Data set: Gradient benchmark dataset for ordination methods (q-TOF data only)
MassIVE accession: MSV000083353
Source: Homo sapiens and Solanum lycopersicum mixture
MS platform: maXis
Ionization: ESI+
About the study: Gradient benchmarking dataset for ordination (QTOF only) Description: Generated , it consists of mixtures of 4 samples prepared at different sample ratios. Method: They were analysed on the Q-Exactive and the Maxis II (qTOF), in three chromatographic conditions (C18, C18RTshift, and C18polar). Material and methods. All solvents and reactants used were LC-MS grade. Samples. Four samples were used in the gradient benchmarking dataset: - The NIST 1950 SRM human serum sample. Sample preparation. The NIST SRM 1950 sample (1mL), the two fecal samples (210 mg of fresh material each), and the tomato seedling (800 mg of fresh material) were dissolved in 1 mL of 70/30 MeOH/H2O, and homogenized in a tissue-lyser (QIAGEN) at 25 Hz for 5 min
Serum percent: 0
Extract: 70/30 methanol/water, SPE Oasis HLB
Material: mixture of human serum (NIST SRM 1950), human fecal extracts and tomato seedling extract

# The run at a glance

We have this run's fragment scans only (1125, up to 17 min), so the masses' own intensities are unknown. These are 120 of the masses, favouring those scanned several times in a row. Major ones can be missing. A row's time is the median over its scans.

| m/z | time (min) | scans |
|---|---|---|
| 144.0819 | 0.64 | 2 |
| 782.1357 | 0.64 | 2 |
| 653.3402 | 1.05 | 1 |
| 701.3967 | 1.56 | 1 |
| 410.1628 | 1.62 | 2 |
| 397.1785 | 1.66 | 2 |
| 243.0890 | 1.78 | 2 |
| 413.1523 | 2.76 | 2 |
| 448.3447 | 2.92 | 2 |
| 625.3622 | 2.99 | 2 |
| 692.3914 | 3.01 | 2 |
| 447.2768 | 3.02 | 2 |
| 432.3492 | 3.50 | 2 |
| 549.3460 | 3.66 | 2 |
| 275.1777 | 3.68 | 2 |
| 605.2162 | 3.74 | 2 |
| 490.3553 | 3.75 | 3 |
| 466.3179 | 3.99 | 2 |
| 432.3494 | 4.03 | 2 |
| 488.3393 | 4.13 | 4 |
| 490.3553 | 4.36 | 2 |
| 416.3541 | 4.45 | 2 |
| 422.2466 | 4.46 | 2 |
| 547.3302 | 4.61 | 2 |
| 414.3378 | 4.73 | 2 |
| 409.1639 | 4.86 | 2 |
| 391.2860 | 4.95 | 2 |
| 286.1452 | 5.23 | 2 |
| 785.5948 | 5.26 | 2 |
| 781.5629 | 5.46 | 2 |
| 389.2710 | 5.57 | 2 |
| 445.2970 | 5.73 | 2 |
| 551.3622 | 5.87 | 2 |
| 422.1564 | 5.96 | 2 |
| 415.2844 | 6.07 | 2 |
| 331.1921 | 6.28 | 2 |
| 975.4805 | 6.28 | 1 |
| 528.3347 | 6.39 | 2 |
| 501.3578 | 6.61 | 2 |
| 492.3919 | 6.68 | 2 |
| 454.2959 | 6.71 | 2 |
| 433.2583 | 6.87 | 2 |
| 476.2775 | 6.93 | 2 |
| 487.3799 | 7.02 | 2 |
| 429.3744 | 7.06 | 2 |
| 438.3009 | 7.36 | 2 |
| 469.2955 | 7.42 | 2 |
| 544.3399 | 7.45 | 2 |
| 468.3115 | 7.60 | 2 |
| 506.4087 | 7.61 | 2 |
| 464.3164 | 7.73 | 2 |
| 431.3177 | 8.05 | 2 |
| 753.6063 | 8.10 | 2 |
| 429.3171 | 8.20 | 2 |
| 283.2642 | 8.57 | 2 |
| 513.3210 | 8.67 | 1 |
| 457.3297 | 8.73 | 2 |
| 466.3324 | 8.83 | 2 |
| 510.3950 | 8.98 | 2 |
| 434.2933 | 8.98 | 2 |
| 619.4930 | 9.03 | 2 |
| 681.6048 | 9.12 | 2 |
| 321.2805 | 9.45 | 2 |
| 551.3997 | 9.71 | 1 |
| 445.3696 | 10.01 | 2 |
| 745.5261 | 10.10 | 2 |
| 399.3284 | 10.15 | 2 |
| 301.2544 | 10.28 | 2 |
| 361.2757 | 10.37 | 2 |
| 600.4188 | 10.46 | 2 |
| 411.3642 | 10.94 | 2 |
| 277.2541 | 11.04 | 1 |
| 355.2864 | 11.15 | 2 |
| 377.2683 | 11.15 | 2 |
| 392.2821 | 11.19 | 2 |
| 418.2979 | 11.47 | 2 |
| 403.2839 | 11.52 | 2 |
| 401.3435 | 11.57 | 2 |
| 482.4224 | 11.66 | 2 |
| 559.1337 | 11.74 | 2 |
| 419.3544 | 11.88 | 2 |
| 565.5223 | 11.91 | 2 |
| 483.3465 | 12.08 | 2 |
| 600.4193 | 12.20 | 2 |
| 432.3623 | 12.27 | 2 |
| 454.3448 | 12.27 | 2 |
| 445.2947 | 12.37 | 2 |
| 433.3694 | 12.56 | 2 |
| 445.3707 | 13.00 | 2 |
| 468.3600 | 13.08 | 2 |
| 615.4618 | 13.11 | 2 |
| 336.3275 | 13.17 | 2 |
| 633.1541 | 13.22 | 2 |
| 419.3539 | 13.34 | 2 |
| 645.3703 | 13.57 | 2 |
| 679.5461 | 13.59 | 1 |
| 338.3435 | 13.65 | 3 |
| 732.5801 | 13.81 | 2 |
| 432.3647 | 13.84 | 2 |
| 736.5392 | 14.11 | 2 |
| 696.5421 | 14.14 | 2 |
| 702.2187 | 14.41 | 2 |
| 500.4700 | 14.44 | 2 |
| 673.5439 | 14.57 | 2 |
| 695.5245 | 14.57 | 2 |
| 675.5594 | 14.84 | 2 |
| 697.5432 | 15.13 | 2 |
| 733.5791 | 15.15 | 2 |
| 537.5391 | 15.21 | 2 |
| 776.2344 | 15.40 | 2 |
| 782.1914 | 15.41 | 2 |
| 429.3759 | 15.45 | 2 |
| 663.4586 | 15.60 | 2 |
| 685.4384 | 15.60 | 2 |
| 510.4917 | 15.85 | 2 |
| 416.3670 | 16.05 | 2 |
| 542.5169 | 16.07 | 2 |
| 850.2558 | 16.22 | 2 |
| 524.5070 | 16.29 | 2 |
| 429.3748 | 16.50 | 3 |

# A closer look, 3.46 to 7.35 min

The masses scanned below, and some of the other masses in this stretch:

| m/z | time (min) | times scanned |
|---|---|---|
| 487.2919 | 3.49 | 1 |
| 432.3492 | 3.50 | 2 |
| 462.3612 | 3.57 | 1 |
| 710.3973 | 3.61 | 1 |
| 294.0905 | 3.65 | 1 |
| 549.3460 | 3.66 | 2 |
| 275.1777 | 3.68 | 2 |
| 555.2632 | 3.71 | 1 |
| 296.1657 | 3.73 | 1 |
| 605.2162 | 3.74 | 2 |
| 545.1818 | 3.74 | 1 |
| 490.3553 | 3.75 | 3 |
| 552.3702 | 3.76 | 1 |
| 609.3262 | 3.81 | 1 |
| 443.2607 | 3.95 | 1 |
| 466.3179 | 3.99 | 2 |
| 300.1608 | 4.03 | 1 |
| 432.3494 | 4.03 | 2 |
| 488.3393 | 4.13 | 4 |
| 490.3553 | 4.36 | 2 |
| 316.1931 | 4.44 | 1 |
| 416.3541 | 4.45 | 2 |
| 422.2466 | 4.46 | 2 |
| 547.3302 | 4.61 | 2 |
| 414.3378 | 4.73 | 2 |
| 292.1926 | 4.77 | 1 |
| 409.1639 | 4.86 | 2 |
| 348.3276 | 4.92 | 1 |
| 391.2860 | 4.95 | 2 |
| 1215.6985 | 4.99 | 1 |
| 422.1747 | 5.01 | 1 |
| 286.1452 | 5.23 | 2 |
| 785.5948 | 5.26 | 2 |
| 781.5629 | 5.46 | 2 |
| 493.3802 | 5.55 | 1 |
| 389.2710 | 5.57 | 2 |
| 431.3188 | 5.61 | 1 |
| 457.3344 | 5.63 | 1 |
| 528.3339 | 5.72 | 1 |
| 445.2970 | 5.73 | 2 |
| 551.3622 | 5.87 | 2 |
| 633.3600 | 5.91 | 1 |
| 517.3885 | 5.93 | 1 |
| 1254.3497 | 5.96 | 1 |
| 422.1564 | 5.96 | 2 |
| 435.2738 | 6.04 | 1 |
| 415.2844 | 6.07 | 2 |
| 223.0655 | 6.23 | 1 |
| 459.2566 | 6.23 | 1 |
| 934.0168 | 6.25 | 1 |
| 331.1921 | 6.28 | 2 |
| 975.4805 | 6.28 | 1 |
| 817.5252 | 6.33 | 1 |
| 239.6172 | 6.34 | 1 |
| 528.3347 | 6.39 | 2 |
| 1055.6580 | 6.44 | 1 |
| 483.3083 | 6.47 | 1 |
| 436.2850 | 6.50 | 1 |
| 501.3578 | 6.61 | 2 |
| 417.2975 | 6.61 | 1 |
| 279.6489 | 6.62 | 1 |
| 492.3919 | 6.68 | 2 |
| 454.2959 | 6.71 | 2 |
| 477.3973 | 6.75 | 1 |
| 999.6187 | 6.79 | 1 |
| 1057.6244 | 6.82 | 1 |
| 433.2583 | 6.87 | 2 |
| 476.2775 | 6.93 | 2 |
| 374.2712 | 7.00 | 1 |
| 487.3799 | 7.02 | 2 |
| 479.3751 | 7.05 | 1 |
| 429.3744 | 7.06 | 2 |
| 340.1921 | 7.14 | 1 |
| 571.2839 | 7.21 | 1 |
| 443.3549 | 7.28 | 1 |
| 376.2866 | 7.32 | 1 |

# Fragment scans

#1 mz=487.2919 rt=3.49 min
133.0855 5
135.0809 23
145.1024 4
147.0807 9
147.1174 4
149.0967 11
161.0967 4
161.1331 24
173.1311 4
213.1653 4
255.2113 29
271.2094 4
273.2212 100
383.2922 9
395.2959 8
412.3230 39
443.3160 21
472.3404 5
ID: Small ions: 161.1331 C12H17+, 149.0967 C10H13O+, 135.0809 C9H11O+. Formula: undetermined. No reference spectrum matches.

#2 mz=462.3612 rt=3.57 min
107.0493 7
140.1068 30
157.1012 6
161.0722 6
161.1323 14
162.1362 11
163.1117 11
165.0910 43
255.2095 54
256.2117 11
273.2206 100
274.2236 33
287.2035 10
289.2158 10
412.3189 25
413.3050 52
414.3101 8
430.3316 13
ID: Ion formula probably C28H48NO4+. Class: Steroids and steroid derivatives.
Assigned peaks:
- 430.3316: C27H44NO3+ loss of CH4O
- 413.3050: C27H41O3+
- 412.3189: C27H42NO2+
- 289.2158: C19H29O2+
- 273.2206: C19H29O+
- 255.2095: C19H27+
- 165.0910: C10H13O2+
- 163.1117: C11H15O+
- 161.1323: C12H17+
- 157.1012: C12H13+
- 140.1068: C8H14NO+
- 107.0493: C7H7O+

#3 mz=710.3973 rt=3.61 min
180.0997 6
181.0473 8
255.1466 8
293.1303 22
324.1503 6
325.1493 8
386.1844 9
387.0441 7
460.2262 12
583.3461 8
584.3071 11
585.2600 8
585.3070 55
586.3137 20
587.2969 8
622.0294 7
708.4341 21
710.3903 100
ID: Formula: undetermined. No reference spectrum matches.

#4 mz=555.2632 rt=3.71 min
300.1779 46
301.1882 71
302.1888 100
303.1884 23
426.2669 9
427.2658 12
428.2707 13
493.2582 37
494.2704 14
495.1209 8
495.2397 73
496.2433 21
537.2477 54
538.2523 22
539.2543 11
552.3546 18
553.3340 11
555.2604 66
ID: Losses from the precursor: H2O to 537.2477, C2H4O2 to 495.2397. Formula: undetermined. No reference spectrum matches.

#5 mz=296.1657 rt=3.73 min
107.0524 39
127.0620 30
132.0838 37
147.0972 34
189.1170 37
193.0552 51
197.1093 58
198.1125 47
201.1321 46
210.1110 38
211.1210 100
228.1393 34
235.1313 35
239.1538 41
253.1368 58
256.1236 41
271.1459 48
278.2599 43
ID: Ion formula probably C19H22NO2+. Some main peaks are unassigned, so the spectrum may be mixed.

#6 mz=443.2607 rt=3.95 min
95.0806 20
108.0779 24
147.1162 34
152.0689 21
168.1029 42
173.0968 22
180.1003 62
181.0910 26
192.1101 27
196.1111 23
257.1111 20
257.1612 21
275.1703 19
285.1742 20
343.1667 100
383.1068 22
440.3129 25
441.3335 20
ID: Small ions: 168.1029 C9H14NO2+, 147.1162 C11H15+. Formula: undetermined. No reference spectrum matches.

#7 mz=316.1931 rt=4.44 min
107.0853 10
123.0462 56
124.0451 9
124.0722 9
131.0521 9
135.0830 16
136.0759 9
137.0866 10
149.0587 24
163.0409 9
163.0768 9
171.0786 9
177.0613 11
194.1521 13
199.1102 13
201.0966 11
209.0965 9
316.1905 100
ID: Small ions: 107.0853 C8H11+. Formula: undetermined. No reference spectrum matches.

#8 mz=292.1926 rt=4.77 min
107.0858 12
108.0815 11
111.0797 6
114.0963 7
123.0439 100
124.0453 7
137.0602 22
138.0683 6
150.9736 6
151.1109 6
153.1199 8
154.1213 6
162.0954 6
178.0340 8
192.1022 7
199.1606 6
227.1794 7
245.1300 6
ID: Ion C17H26NO3+, likely [M+H]+ of C17H25NO3; structure open.
Possible structures for C17H25NO3 [M+H]+ (probability):
- CCOc1cc(C2NCCC3(O)CCCCC23)ccc1O (0.21)
- other (0.79)
Assigned peaks:
- 192.1022: C11H14NO2+
- 151.1109: C10H15O+
- 137.0602: C8H9O2+
- 123.0439: C7H7O2+
- 111.0797: C7H11O+
- 108.0815: C7H10N+
- 107.0858: C8H11+

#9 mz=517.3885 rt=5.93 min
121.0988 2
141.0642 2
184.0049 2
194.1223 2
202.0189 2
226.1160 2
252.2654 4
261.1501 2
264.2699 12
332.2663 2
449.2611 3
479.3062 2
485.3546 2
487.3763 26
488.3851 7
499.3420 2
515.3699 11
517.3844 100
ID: Losses from the precursor: CH2O to 487.3763. Formula: undetermined. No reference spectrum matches.

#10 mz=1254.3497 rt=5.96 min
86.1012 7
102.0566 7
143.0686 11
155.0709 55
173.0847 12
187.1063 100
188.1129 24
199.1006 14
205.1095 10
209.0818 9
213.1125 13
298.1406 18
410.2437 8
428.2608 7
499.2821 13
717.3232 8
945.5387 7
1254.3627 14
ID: Small ions: 155.0709 C8H11O3+. Formula: undetermined. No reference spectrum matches.

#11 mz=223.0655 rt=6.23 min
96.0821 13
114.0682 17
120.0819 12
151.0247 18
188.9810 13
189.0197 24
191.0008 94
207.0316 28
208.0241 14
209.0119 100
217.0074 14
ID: Reads as iron adduct ion (FeC7H19O4+).

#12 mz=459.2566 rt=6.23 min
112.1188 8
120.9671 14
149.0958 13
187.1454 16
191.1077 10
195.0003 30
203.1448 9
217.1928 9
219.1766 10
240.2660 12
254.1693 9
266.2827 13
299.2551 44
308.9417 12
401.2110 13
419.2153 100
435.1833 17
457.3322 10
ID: Formula: undetermined. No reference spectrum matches.

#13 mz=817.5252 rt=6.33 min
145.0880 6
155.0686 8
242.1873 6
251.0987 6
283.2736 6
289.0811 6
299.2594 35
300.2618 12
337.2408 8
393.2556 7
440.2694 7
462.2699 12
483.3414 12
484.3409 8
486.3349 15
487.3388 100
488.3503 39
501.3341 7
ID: Formula: undetermined. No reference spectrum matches.

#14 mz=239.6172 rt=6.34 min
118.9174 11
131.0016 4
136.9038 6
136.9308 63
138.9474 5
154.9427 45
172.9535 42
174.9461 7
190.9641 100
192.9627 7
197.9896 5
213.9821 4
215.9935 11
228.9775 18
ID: Likely inorganic or metal-containing ion.

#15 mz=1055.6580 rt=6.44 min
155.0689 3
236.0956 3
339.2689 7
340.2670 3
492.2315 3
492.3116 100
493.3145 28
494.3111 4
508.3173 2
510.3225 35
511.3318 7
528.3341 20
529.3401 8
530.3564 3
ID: Composition C62H91N2O12+; not identified further.
Assigned peaks:
- 511.3318: C34H43N2O2+
- 510.3225: C31H44NO5+
- 494.3111: C27H44NO7+
- 492.3116: C31H42NO4+
- 339.2689: C24H35O+

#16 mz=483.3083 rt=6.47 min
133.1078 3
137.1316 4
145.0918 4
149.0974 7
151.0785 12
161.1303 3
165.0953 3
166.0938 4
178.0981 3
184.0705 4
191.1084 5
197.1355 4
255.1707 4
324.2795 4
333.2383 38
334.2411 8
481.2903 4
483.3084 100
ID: Formula: undetermined. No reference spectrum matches.

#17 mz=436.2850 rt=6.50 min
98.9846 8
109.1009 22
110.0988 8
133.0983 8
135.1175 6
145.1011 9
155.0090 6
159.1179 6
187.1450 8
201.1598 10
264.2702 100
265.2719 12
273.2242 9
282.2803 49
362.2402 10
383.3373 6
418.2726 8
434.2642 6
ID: Composition C21H43NO6P+; not identified further.
Assigned peaks:
- 418.2726: C21H41NO5P+ loss of H2O
- 282.2803: C18H36NO+
- 264.2702: C18H34N+
- 159.1179: C12H15+
- 145.1011: C11H13+
- 135.1175: C10H15+
- 109.1009: C8H13+
- 98.9846: H4O4P+

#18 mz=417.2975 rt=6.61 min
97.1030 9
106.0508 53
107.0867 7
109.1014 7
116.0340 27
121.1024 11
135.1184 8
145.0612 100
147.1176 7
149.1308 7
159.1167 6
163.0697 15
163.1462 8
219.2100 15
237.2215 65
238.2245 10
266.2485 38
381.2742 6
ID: Ion C21H41N2O6+, likely [M+H]+ of C21H40N2O6; structure open. Class: Carboxylic acids and derivatives.
Possible structures for C21H40N2O6 [M+H]+ (probability):
- CCCCCCCCCCCCCC(O)CC(=O)NCC(=O)NC(CO)C(=O)O (in silico) (0.13)
- CC(C)CCCCCCCCCCC(O)CC(=O)NCC(=O)NC(CO)C(=O)O (in silico) (0.07)
- other (0.80)
Assigned peaks:
- 381.2742: C21H37N2O4+ loss of 2 H2O
- 266.2485: C17H32NO+
- 237.2215: C16H29O+
- 219.2100: C16H27+
- 159.1167: C12H15+
- 147.1176: C11H15+
- 145.0612: C5H9N2O3+
- 116.0340: C4H6NO3+
- 109.1014: C8H13+
- 106.0508: C3H8NO3+

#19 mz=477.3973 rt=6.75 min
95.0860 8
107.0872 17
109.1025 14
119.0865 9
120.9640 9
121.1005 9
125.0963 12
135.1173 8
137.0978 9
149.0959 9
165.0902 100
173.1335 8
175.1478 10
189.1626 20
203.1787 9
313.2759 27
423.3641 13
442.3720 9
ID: Ion formula probably C30H53O4+.
Possible structures for C30H52O4 [M+H]+ (probability):
- Protopanaxatriol, CC(C)=CCCC(C)(O)C1CCC2(C)C1C(O)CC1C3(C)CCC(O)C(C)(C)C3C(O)CC12C (0.23)
- C=C(C)C(O)CCC(C)(O)C1CCC2(C)C1C(O)CC1C3(C)CCC(O)C(C)(C)C3CCC12C (0.07)
- other (0.70)
Assigned peaks:
- 423.3641: C30H47O+ loss of 3 H2O
- 313.2759: C19H37O3+
- 203.1787: C15H23+
- 175.1478: C13H19+
- 173.1335: C13H17+
- 165.0902: C10H13O2+
- 149.0959: C10H13O+
- 135.1173: C10H15+
- 125.0963: C8H13O+
- 121.1005: C9H13+
- 119.0865: C9H11+
- 95.0860: C7H11+

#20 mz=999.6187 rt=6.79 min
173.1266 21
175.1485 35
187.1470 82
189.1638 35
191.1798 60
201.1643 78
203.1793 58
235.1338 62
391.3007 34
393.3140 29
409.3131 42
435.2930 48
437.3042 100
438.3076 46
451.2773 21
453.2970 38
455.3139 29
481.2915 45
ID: Formula: undetermined. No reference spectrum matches.

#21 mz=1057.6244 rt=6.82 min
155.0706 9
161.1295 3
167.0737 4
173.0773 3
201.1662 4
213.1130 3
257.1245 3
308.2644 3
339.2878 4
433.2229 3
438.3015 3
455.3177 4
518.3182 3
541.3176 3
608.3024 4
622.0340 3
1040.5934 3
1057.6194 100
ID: Losses from the precursor: NH3 to 1040.5934. Small ions: 155.0706 C8H11O3+. Formula: undetermined. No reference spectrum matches.

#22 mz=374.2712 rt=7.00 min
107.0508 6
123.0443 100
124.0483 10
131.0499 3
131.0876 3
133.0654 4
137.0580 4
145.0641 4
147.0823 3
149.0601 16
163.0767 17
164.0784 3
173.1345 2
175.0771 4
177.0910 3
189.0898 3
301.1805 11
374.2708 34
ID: Composition C23H36NO3+; not identified further. Class: Phenols.
Assigned peaks:
- 374.2708: C23H36NO3+ (precursor)
- 301.1805: C19H25O3+ loss of C4H11N
- 149.0601: C9H9O2+
- 145.0641: C10H9O+
- 123.0443: C7H7O2+

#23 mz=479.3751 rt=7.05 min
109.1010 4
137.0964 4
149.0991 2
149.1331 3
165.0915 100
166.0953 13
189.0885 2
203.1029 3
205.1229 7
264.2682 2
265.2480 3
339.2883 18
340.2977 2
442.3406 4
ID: Ion C29H51O5+, likely [M+H]+ of C29H50O5; structure open. Class: Prenol lipids.
Assigned peaks:
- 339.2883: C21H39O3+
- 205.1229: C13H17O2+
- 165.0915: C10H13O2+

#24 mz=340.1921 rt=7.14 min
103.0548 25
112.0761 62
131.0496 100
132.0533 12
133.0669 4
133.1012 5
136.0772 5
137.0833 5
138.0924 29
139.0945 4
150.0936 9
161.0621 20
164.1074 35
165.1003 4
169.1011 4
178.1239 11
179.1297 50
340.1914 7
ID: Composition C21H26NO3+; not identified further. Class: Benzodioxoles.
Assigned peaks:
- 340.1914: C21H26NO3+ (precursor)
- 179.1297: C11H17NO+•
- 164.1074: C10H14NO+
- 138.0924: C8H12NO+
- 133.1012: C10H13+
- 131.0496: C9H7O+
- 112.0761: C6H10NO+
- 103.0548: C8H7+

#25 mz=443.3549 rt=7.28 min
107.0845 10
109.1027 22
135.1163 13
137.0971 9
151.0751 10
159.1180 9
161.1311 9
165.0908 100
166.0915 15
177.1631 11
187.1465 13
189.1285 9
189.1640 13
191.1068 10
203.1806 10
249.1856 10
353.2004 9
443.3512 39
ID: Composition C29H47O3+; not identified further.
Assigned peaks:
- 443.3512: C29H47O3+ (precursor)
- 249.1856: C16H25O2+
- 203.1806: C15H23+
- 191.1068: C12H15O2+
- 189.1640: C14H21+
- 189.1285: C13H17O+
- 177.1631: C13H21+
- 165.0908: C10H13O2+
- 151.0751: C9H11O2+
- 137.0971: C9H13O+
- 135.1163: C10H15+

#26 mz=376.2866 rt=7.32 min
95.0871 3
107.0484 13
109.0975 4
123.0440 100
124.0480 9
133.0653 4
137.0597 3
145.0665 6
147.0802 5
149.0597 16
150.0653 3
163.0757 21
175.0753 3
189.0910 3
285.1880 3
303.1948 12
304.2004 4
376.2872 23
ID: Composition C23H38NO3+; not identified further. Class: Phenols.
Assigned peaks:
- 376.2872: C23H38NO3+ (precursor)
- 303.1948: C19H27O3+ loss of C4H11N
- 163.0757: C10H11O2+
- 149.0597: C9H9O2+
- 147.0802: C10H11O+
- 123.0440: C7H7O2+
- 107.0484: C7H7O+

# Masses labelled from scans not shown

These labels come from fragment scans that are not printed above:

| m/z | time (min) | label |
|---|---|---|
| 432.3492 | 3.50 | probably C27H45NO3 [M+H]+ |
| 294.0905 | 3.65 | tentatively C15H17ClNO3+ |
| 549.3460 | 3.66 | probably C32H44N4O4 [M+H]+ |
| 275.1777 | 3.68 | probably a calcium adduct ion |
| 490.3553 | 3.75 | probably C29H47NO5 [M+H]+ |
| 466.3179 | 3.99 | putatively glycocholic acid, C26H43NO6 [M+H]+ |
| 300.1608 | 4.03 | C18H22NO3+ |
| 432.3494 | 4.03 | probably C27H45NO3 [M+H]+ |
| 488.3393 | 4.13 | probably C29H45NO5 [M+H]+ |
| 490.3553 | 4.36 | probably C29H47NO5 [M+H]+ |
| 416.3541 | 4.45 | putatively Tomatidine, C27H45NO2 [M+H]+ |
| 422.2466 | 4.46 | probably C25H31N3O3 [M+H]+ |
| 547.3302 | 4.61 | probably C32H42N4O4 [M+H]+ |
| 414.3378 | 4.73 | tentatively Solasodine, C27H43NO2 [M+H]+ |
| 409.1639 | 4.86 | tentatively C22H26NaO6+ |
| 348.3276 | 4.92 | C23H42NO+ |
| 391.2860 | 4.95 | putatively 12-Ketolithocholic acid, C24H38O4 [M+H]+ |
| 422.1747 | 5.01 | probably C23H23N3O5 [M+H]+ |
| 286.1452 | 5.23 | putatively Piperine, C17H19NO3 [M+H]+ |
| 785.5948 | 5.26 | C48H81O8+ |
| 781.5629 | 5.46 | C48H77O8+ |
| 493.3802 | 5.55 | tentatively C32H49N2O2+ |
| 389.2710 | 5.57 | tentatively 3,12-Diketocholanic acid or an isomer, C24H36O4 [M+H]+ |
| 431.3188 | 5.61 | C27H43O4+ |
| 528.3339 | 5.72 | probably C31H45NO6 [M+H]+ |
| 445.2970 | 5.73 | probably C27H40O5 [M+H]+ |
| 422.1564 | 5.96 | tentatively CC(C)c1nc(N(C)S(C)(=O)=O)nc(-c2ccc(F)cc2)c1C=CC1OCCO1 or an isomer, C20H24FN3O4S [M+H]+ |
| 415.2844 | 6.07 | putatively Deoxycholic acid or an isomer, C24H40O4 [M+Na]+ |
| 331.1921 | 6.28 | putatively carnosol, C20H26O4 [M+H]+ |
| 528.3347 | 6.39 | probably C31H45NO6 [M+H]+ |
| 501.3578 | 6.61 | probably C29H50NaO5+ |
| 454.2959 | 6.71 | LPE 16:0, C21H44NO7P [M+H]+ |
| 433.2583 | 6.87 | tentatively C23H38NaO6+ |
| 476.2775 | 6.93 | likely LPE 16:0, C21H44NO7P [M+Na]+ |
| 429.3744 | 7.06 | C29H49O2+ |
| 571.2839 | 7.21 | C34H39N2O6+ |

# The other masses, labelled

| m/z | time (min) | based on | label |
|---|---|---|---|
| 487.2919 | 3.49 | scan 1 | unassigned |
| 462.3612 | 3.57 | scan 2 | tentatively C28H48NO4+ |
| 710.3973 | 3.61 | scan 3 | unassigned |
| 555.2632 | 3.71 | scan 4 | unassigned |
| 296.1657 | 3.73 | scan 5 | tentatively C19H22NO2+ (the spectrum may be mixed) |
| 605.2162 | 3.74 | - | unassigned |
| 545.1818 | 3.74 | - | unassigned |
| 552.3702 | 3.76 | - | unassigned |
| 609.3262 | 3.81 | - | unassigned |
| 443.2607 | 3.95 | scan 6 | unassigned |
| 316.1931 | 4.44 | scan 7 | unassigned |
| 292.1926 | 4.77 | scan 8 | probably C17H25NO3 [M+H]+ |
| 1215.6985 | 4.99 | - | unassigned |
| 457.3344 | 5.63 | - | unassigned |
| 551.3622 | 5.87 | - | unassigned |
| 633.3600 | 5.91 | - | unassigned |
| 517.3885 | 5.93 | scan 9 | unassigned |
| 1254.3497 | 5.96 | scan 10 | unassigned |
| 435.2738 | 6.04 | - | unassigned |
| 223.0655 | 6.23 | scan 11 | probably an iron adduct ion |
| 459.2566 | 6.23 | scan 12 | unassigned |
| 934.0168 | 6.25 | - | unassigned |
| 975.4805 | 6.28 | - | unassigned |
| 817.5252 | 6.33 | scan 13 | unassigned |
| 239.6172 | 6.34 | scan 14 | probably an inorganic or metal-containing ion |
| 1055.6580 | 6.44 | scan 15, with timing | probably [2M+H]+ of the molecule that gives 528.3347 (C31H45NO6) |
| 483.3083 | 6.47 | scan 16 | unassigned |
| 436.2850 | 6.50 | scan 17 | C21H43NO6P+ |
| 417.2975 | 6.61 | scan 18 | probably C21H40N2O6 [M+H]+ |
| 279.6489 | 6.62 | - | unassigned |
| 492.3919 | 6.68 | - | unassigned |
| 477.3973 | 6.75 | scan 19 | tentatively C30H53O4+ |
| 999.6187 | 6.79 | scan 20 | unassigned |
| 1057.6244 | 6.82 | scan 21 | unassigned |
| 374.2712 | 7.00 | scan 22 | C23H36NO3+ |
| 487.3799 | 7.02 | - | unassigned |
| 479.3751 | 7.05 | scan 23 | probably C29H50O5 [M+H]+ |
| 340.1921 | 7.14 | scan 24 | C21H26NO3+ |
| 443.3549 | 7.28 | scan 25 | C29H47O3+ |
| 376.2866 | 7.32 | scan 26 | C23H38NO3+ |

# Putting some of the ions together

- At 6.39 min, 2 masses probably come from one molecule, C31H45NO6: 528.3347 [M+H]+ and 1055.6580 [2M+H]+.